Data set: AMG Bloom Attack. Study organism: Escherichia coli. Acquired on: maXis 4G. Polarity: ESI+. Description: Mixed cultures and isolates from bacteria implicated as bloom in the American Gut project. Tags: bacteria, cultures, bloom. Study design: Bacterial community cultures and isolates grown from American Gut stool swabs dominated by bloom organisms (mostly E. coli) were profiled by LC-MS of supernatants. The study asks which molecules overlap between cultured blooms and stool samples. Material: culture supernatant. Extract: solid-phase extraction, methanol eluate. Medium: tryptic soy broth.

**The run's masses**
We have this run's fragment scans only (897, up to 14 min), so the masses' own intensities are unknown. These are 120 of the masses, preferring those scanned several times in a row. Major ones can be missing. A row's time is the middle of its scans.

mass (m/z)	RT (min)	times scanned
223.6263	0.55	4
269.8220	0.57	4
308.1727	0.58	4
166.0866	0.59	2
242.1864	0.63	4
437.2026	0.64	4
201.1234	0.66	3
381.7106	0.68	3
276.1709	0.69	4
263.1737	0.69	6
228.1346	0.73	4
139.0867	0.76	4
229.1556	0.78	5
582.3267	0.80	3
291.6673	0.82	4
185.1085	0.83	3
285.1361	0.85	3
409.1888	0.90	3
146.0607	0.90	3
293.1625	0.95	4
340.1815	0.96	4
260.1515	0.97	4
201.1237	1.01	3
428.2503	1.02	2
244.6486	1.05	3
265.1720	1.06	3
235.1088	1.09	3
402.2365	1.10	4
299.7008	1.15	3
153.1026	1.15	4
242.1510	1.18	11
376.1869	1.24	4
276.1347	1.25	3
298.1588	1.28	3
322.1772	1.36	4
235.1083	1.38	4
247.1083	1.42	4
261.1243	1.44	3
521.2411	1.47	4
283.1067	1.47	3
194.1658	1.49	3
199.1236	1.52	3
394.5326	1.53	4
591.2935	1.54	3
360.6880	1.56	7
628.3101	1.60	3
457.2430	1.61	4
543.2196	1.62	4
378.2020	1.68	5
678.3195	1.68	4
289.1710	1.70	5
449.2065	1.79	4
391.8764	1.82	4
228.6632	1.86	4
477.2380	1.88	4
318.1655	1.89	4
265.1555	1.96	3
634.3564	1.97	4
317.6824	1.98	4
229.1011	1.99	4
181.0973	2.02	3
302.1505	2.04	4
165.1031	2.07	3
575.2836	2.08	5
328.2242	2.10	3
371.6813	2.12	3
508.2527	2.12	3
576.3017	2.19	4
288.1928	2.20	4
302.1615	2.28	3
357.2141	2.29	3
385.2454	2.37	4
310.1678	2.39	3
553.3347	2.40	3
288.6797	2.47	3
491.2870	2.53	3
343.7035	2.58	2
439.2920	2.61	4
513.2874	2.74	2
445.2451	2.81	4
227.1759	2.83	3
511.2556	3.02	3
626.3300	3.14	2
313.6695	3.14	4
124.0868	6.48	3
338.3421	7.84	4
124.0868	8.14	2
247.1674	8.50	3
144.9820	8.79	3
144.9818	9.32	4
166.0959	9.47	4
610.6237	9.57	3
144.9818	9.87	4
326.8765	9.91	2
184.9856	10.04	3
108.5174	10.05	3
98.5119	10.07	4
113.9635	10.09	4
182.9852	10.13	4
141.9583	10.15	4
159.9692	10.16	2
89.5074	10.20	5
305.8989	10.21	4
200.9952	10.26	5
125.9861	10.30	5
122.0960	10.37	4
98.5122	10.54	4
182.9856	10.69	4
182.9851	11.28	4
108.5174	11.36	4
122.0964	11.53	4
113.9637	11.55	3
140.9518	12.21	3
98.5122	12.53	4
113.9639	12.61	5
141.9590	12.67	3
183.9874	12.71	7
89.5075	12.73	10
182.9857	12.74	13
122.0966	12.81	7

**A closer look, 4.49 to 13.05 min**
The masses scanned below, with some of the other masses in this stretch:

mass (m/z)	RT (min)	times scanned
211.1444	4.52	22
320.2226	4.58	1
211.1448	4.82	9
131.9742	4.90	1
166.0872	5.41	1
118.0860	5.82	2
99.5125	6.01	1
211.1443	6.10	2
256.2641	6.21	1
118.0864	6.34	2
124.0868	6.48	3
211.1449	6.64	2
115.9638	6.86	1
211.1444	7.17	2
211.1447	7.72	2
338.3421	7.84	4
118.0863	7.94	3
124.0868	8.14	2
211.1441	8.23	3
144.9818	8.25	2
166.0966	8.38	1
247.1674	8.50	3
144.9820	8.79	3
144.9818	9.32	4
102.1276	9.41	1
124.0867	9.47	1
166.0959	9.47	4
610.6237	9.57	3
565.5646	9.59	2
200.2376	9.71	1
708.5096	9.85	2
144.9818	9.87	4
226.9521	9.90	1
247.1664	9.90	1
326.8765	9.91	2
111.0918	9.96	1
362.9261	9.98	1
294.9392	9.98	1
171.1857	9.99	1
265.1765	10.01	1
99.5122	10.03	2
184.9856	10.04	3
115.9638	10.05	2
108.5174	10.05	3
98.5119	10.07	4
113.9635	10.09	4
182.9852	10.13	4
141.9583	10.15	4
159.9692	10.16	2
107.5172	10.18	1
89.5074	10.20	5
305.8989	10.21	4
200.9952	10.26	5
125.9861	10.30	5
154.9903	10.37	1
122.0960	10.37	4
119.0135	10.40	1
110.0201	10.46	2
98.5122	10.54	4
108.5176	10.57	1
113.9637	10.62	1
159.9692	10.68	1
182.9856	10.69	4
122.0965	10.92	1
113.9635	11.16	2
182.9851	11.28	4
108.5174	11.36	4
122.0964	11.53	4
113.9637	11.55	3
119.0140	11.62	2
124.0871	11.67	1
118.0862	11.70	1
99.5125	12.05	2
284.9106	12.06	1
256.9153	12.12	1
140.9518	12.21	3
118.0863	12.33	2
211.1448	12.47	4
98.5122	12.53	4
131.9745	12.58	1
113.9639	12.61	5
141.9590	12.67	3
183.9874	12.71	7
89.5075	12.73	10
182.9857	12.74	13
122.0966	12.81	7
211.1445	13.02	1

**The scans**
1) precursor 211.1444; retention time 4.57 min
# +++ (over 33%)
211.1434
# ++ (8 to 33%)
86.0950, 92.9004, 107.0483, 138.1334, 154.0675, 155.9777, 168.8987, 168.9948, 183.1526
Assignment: Ion formula C11H19N2O2+; adduct and structure open.

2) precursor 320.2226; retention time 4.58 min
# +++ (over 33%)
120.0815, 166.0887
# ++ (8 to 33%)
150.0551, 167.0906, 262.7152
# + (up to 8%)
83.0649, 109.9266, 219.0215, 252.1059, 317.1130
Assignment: Ion formula C19H30NO3+; adduct and structure open. This scan alone may not settle the call. Some main peaks are unassigned, so the spectrum may be mixed.

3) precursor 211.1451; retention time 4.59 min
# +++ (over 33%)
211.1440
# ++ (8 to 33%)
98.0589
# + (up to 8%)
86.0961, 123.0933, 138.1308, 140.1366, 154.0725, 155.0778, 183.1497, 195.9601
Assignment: Likely formula C11H18N2O2 ([M+H]+, ion C11H19N2O2+). Likely class: Carboxylic acids and derivatives.
Fragment ions: 86.0961 = C5H12N+ loss of C6H7NO2; 98.0589 = C5H8NO+ loss of C6H11NO; 183.1497 = C10H19N2O+ loss of CO; 211.1440 = C11H19N2O2+ (precursor)
Chance of each structure for C11H18N2O2 [M+H]+: Cyclo(proline-leucine), CC(C)CC1NC(=O)C2CCCN2C1=O (0.43); CCCCC1NC(=O)C2CCCN2C1=O (0.09); 3-butan-2-yl-1-cyclopropylpiperazine-2,5-dione, CCC(C)C1NC(=O)CN(C2CC2)C1=O (0.03); not listed (0.45)

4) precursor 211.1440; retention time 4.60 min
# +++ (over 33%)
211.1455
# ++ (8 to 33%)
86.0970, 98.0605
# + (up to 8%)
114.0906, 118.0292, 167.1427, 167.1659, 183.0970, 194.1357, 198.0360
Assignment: Likely formula C11H18N2O2 ([M+H]+, ion C11H19N2O2+).

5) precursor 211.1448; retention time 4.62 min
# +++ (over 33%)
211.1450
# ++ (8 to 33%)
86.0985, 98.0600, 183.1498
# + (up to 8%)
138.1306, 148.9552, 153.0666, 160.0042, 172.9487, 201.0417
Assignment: Likely formula C11H18N2O2 ([M+H]+, ion C11H19N2O2+).

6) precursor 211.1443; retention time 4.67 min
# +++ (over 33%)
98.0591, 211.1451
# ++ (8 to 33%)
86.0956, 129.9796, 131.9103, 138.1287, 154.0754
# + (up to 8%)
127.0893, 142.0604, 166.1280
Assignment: Likely formula C11H18N2O2 ([M+H]+, ion C11H19N2O2+).

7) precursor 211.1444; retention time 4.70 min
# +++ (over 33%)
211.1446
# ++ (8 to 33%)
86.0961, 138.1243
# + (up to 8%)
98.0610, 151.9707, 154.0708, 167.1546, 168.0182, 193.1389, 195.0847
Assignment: Likely formula C11H18N2O2 ([M+H]+, ion C11H19N2O2+).

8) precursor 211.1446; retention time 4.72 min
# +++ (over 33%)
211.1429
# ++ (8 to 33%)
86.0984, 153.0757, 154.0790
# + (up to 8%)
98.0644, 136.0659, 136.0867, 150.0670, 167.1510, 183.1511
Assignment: Ion formula C11H19N2O2+; adduct and structure open. This scan alone may not settle the call.

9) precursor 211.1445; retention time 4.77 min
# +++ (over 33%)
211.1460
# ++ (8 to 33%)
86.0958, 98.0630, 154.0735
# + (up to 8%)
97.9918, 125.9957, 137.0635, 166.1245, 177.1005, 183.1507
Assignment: Tentatively Cyclo(proline-leucine), CC(C)CC1NC(=O)C2CCCN2C1=O or a related isomer (C11H18N2O2, [M+H]+).

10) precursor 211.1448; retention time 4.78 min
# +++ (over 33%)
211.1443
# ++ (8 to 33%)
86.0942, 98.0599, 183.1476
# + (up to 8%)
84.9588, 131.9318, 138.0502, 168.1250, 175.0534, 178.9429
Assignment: Likely formula C11H18N2O2 ([M+H]+, ion C11H19N2O2+).

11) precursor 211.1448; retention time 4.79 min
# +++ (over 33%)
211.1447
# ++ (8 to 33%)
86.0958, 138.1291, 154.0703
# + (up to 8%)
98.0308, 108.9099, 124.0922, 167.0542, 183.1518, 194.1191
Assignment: Tentatively Cyclo(proline-leucine), CC(C)CC1NC(=O)C2CCCN2C1=O or a related isomer (C11H18N2O2, [M+H]+).

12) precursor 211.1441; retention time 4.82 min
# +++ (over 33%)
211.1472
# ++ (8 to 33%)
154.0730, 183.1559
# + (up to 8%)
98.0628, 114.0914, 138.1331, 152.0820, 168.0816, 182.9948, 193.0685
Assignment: No confident match or formula.

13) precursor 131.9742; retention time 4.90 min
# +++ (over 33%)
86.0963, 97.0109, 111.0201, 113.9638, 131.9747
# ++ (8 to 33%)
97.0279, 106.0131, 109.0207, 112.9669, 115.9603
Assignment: Precursor loses H2O to 113.9638.

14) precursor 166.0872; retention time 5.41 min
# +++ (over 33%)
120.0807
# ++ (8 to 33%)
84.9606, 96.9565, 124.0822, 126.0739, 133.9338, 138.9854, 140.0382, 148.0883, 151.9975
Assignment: Likely formula C9H11NO2 ([M+H]+, ion C9H12NO2+).

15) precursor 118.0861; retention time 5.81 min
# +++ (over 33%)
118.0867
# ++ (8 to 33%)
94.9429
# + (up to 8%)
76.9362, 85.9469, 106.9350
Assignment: Best ion formula, uncertain: C5H12NO2+.

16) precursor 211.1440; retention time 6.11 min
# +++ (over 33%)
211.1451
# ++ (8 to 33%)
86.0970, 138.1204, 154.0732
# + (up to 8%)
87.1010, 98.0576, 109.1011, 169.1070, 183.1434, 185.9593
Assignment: Tentatively Cyclo(proline-leucine), CC(C)CC1NC(=O)C2CCCN2C1=O or a related isomer (C11H18N2O2, [M+H]+). Likely class: Carboxylic acids and derivatives.
Fragment ions: 86.0970 = C5H12N+ loss of C6H7NO2; 109.1011 = C8H13+ loss of C3H6N2O2; 211.1451 = C11H19N2O2+ (precursor)
Chance of each structure for C11H18N2O2 [M+H]+: Cyclo(proline-leucine), CC(C)CC1NC(=O)C2CCCN2C1=O (0.43); CCCCC1NC(=O)C2CCCN2C1=O (0.06); not listed (0.51)

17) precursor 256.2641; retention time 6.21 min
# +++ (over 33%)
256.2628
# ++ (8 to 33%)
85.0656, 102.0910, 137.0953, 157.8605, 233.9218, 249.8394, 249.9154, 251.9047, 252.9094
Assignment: Best ion formula, uncertain: C16H34NO+. This scan alone may not settle the call.

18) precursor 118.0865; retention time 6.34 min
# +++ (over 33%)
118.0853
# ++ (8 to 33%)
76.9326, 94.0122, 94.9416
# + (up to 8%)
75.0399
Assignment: Best ion formula, uncertain: C5H12NO2+.

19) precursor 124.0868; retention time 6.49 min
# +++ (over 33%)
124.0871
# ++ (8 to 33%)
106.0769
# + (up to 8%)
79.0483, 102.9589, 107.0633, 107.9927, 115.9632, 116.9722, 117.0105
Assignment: Ion formula C6H10N3+; adduct and structure open. This scan alone may not settle the call.

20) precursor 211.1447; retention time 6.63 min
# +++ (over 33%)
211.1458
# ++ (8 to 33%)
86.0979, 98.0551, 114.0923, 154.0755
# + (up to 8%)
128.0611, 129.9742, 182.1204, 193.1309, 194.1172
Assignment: Tentatively Cyclo(proline-leucine), CC(C)CC1NC(=O)C2CCCN2C1=O or a related isomer (C11H18N2O2, [M+H]+).

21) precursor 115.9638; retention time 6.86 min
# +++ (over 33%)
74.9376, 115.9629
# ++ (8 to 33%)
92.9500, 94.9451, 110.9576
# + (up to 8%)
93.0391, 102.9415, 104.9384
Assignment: Likely inorganic or metal-containing ion.

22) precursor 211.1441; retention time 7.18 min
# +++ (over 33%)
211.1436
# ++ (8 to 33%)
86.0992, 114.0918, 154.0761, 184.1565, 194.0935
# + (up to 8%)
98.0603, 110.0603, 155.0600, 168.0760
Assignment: Best ion formula, uncertain: C11H19N2O2+.

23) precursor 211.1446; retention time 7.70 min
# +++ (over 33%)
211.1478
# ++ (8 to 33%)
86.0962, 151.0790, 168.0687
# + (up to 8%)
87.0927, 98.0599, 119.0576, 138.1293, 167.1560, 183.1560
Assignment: By mass alone: 87.0927 C4H11N2+, 86.0962 C5H12N+.

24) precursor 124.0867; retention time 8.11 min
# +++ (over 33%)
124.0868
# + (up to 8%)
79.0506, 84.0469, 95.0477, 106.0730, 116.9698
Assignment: Best ion formula, uncertain: C6H10N3+.

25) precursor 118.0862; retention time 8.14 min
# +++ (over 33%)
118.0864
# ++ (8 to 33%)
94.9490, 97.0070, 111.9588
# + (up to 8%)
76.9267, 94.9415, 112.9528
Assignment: Best ion formula, uncertain: C5H12NO2+.

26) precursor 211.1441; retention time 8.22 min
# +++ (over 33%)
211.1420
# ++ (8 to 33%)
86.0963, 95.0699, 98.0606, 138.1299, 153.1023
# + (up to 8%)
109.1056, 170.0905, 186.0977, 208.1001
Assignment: Likely formula C11H18N2O2 ([M+H]+, ion C11H19N2O2+).

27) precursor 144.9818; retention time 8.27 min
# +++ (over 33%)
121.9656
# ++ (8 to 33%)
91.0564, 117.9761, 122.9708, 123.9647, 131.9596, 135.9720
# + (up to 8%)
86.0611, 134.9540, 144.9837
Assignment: Likely inorganic or metal-containing ion.

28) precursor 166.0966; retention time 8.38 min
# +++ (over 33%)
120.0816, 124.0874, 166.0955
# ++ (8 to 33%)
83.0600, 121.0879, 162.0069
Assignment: Likely formula C8H11N3O ([M+H]+, ion C8H12N3O+). This scan alone may not settle the call.
Fragment ions: 83.0600 = C4H7N2+ loss of C4H5NO; 124.0874 = C6H10N3+ loss of C2H2O; 166.0955 = C8H12N3O+ (precursor)

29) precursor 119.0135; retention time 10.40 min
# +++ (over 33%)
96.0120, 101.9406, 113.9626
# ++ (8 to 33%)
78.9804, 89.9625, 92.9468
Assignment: Likely inorganic or metal-containing ion. This scan alone may not settle the call.

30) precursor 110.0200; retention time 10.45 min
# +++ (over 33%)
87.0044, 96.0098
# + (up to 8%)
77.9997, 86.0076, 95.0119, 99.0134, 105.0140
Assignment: Likely inorganic or metal-containing ion. This scan alone may not settle the call.

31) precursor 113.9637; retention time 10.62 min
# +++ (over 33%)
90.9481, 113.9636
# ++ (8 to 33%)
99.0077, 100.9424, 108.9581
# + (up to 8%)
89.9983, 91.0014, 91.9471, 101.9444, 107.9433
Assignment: Reads as iron adduct ion (FeC2H4NO+).

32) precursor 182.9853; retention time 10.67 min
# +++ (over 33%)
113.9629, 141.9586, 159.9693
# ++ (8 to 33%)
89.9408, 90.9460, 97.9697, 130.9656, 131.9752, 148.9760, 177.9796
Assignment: Likely inorganic or metal-containing ion.

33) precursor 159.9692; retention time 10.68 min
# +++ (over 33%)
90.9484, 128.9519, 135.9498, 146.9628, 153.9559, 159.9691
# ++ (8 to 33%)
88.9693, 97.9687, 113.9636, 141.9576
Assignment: Likely inorganic or metal-containing ion. This scan alone may not settle the call.

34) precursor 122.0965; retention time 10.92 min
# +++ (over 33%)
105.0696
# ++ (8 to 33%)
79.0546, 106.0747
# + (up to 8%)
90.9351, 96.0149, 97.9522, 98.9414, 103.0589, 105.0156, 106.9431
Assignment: Ion formula C8H12N+; adduct and structure open. Likely class: Benzene and substituted derivatives. This scan alone may not settle the call.
Fragment ions: 79.0546 = C6H7+ loss of C2H5N; 105.0696 = C8H9+ loss of NH3

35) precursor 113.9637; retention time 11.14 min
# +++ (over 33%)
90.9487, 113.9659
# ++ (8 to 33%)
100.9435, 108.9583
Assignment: Reads as iron adduct ion (FeC2H4NO+).

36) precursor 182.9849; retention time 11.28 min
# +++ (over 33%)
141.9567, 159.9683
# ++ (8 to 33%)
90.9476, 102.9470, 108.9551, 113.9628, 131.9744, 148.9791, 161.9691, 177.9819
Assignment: Likely inorganic or metal-containing ion.

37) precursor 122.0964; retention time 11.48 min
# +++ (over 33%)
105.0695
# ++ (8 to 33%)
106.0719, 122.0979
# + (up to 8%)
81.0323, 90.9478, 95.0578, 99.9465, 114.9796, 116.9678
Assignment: Ion formula C8H12N+; adduct and structure open. This scan alone may not settle the call.
Fragment ions: 105.0695 = C8H9+ loss of NH3

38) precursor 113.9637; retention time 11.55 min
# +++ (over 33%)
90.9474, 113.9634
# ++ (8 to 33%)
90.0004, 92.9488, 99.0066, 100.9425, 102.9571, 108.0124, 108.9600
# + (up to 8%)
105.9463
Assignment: Likely inorganic or metal-containing ion.

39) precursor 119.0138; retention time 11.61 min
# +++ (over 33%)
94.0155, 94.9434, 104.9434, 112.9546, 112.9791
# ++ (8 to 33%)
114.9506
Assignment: Likely inorganic or metal-containing ion. This scan alone may not settle the call.

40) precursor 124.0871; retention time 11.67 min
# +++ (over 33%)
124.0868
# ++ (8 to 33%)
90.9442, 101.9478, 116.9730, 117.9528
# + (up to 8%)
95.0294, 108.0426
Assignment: Best ion formula, uncertain: C6H10N3+. This scan alone may not settle the call.

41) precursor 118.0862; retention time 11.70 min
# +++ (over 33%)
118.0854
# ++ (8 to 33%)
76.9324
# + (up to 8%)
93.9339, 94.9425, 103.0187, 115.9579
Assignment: Best ion formula, uncertain: C5H12NO2+.

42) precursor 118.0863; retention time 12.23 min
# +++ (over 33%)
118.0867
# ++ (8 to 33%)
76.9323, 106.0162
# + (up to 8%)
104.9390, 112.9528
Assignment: Best ion formula, uncertain: C5H12NO2+. This scan alone may not settle the call.

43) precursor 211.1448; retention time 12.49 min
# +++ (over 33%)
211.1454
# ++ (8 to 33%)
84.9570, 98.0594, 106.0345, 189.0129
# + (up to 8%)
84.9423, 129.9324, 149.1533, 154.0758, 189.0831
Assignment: Ion formula C11H19N2O2+; adduct and structure open. This scan alone may not settle the call.

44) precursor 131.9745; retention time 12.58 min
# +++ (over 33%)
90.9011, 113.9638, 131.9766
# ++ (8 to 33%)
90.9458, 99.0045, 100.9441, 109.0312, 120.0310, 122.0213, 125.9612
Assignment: Reads as iron adduct ion (FeC2H6NO2+). This scan alone may not settle the call.

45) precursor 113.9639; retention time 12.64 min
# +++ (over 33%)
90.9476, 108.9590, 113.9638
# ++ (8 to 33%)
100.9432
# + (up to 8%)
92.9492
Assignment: Reads as iron adduct ion (FeC2H4NO+).

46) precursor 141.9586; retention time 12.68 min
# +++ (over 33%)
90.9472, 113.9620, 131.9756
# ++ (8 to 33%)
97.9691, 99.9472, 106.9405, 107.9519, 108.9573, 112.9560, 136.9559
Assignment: Likely inorganic or metal-containing ion.

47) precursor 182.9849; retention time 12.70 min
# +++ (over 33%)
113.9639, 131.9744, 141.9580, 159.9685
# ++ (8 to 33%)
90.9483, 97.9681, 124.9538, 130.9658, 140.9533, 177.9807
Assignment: Likely inorganic or metal-containing ion.

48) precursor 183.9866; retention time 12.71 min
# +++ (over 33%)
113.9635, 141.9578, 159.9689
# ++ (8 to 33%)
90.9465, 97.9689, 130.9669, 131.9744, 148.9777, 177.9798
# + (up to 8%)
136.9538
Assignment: Likely inorganic or metal-containing ion.

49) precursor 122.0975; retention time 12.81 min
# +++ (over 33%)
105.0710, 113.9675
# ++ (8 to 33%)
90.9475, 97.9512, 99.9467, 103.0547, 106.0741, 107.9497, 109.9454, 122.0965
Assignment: Ion formula C8H12N+; adduct and structure open.

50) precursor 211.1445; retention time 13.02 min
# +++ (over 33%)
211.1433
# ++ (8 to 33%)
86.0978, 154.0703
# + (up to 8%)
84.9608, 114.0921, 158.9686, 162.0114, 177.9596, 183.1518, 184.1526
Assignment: Tentatively Cyclo(proline-leucine), CC(C)CC1NC(=O)C2CCCN2C1=O or a related isomer (C11H18N2O2, [M+H]+).

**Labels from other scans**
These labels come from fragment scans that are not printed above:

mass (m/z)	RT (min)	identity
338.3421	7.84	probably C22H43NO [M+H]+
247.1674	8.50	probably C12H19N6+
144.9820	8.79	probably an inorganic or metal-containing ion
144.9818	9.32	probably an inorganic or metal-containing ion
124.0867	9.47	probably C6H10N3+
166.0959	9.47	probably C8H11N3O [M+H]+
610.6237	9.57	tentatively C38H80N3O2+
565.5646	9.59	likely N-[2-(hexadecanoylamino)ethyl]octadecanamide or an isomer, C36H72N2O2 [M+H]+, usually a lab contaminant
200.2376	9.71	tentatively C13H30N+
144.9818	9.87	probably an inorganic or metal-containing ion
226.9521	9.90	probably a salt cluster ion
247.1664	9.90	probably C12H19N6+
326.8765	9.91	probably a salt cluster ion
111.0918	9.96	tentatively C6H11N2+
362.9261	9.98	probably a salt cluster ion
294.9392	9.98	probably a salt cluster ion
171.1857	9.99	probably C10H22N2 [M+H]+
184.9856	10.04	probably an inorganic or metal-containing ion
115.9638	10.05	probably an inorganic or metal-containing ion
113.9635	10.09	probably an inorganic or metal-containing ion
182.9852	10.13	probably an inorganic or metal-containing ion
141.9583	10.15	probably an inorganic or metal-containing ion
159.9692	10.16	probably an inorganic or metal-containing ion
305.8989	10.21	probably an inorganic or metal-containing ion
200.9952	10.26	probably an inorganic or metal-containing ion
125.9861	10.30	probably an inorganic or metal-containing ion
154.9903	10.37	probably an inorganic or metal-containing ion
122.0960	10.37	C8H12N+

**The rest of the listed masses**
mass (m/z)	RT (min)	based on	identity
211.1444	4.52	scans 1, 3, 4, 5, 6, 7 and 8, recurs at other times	probably C11H18N2O2 [M+H]+ (perhaps background, or a peak's tail)
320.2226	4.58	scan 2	probably C19H30NO3+ (the spectrum may be mixed)
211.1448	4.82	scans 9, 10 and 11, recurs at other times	tentatively Cyclo(proline-leucine) or an isomer, C11H18N2O2 [M+H]+ (perhaps background, or a peak's tail)
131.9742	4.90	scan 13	unassigned
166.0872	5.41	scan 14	probably C9H11NO2 [M+H]+
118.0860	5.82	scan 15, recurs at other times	tentatively C5H12NO2+ (perhaps background, or a peak's tail)
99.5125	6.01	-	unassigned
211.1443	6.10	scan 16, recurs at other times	tentatively Cyclo(proline-leucine) or an isomer, C11H18N2O2 [M+H]+ (perhaps background, or a peak's tail)
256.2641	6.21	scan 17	tentatively C16H34NO+
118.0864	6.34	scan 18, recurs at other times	tentatively C5H12NO2+ (perhaps background, or a peak's tail)
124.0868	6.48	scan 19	probably C6H10N3+
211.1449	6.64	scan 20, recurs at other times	tentatively Cyclo(proline-leucine) or an isomer, C11H18N2O2 [M+H]+ (perhaps background, or a peak's tail)
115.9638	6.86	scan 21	probably an inorganic or metal-containing ion
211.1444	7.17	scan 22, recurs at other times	tentatively C11H19N2O2+ (perhaps background, or a peak's tail)
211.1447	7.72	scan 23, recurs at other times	unassigned (perhaps background, or a peak's tail)
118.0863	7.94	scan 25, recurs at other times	tentatively C5H12NO2+ (perhaps background, or a peak's tail)
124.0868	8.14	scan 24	tentatively C6H10N3+
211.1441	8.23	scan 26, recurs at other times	probably C11H18N2O2 [M+H]+ (perhaps background, or a peak's tail)
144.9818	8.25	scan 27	probably an inorganic or metal-containing ion
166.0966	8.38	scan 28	probably C8H11N3O [M+H]+
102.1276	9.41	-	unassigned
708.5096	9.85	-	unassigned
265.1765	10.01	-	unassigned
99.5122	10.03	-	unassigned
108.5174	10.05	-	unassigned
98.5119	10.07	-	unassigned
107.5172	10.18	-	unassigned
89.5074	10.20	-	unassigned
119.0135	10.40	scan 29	probably an inorganic or metal-containing ion
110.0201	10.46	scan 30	probably an inorganic or metal-containing ion
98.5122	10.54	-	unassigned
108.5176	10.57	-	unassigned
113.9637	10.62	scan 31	probably an iron adduct ion
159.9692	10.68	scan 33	probably an inorganic or metal-containing ion
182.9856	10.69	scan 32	probably an inorganic or metal-containing ion
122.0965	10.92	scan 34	probably C8H12N+
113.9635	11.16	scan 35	probably an iron adduct ion
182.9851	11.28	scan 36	probably an inorganic or metal-containing ion
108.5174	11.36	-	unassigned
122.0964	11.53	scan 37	probably C8H12N+
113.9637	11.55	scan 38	probably an inorganic or metal-containing ion
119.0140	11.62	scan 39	probably an inorganic or metal-containing ion
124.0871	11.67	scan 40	tentatively C6H10N3+
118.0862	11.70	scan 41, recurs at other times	tentatively C5H12NO2+ (perhaps background, or a peak's tail)
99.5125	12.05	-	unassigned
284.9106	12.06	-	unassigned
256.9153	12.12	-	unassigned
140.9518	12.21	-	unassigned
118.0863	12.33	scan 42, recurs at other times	tentatively C5H12NO2+ (perhaps background, or a peak's tail)
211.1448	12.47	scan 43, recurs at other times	probably C11H19N2O2+ (perhaps background, or a peak's tail)
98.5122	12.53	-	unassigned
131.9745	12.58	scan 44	probably an iron adduct ion
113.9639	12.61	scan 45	probably an iron adduct ion
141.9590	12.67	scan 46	probably an inorganic or metal-containing ion
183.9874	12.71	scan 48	probably an inorganic or metal-containing ion
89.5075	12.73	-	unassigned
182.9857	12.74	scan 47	probably an inorganic or metal-containing ion
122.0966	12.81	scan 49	probably C8H12N+
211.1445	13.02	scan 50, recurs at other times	tentatively Cyclo(proline-leucine) or an isomer, C11H18N2O2 [M+H]+ (perhaps background, or a peak's tail)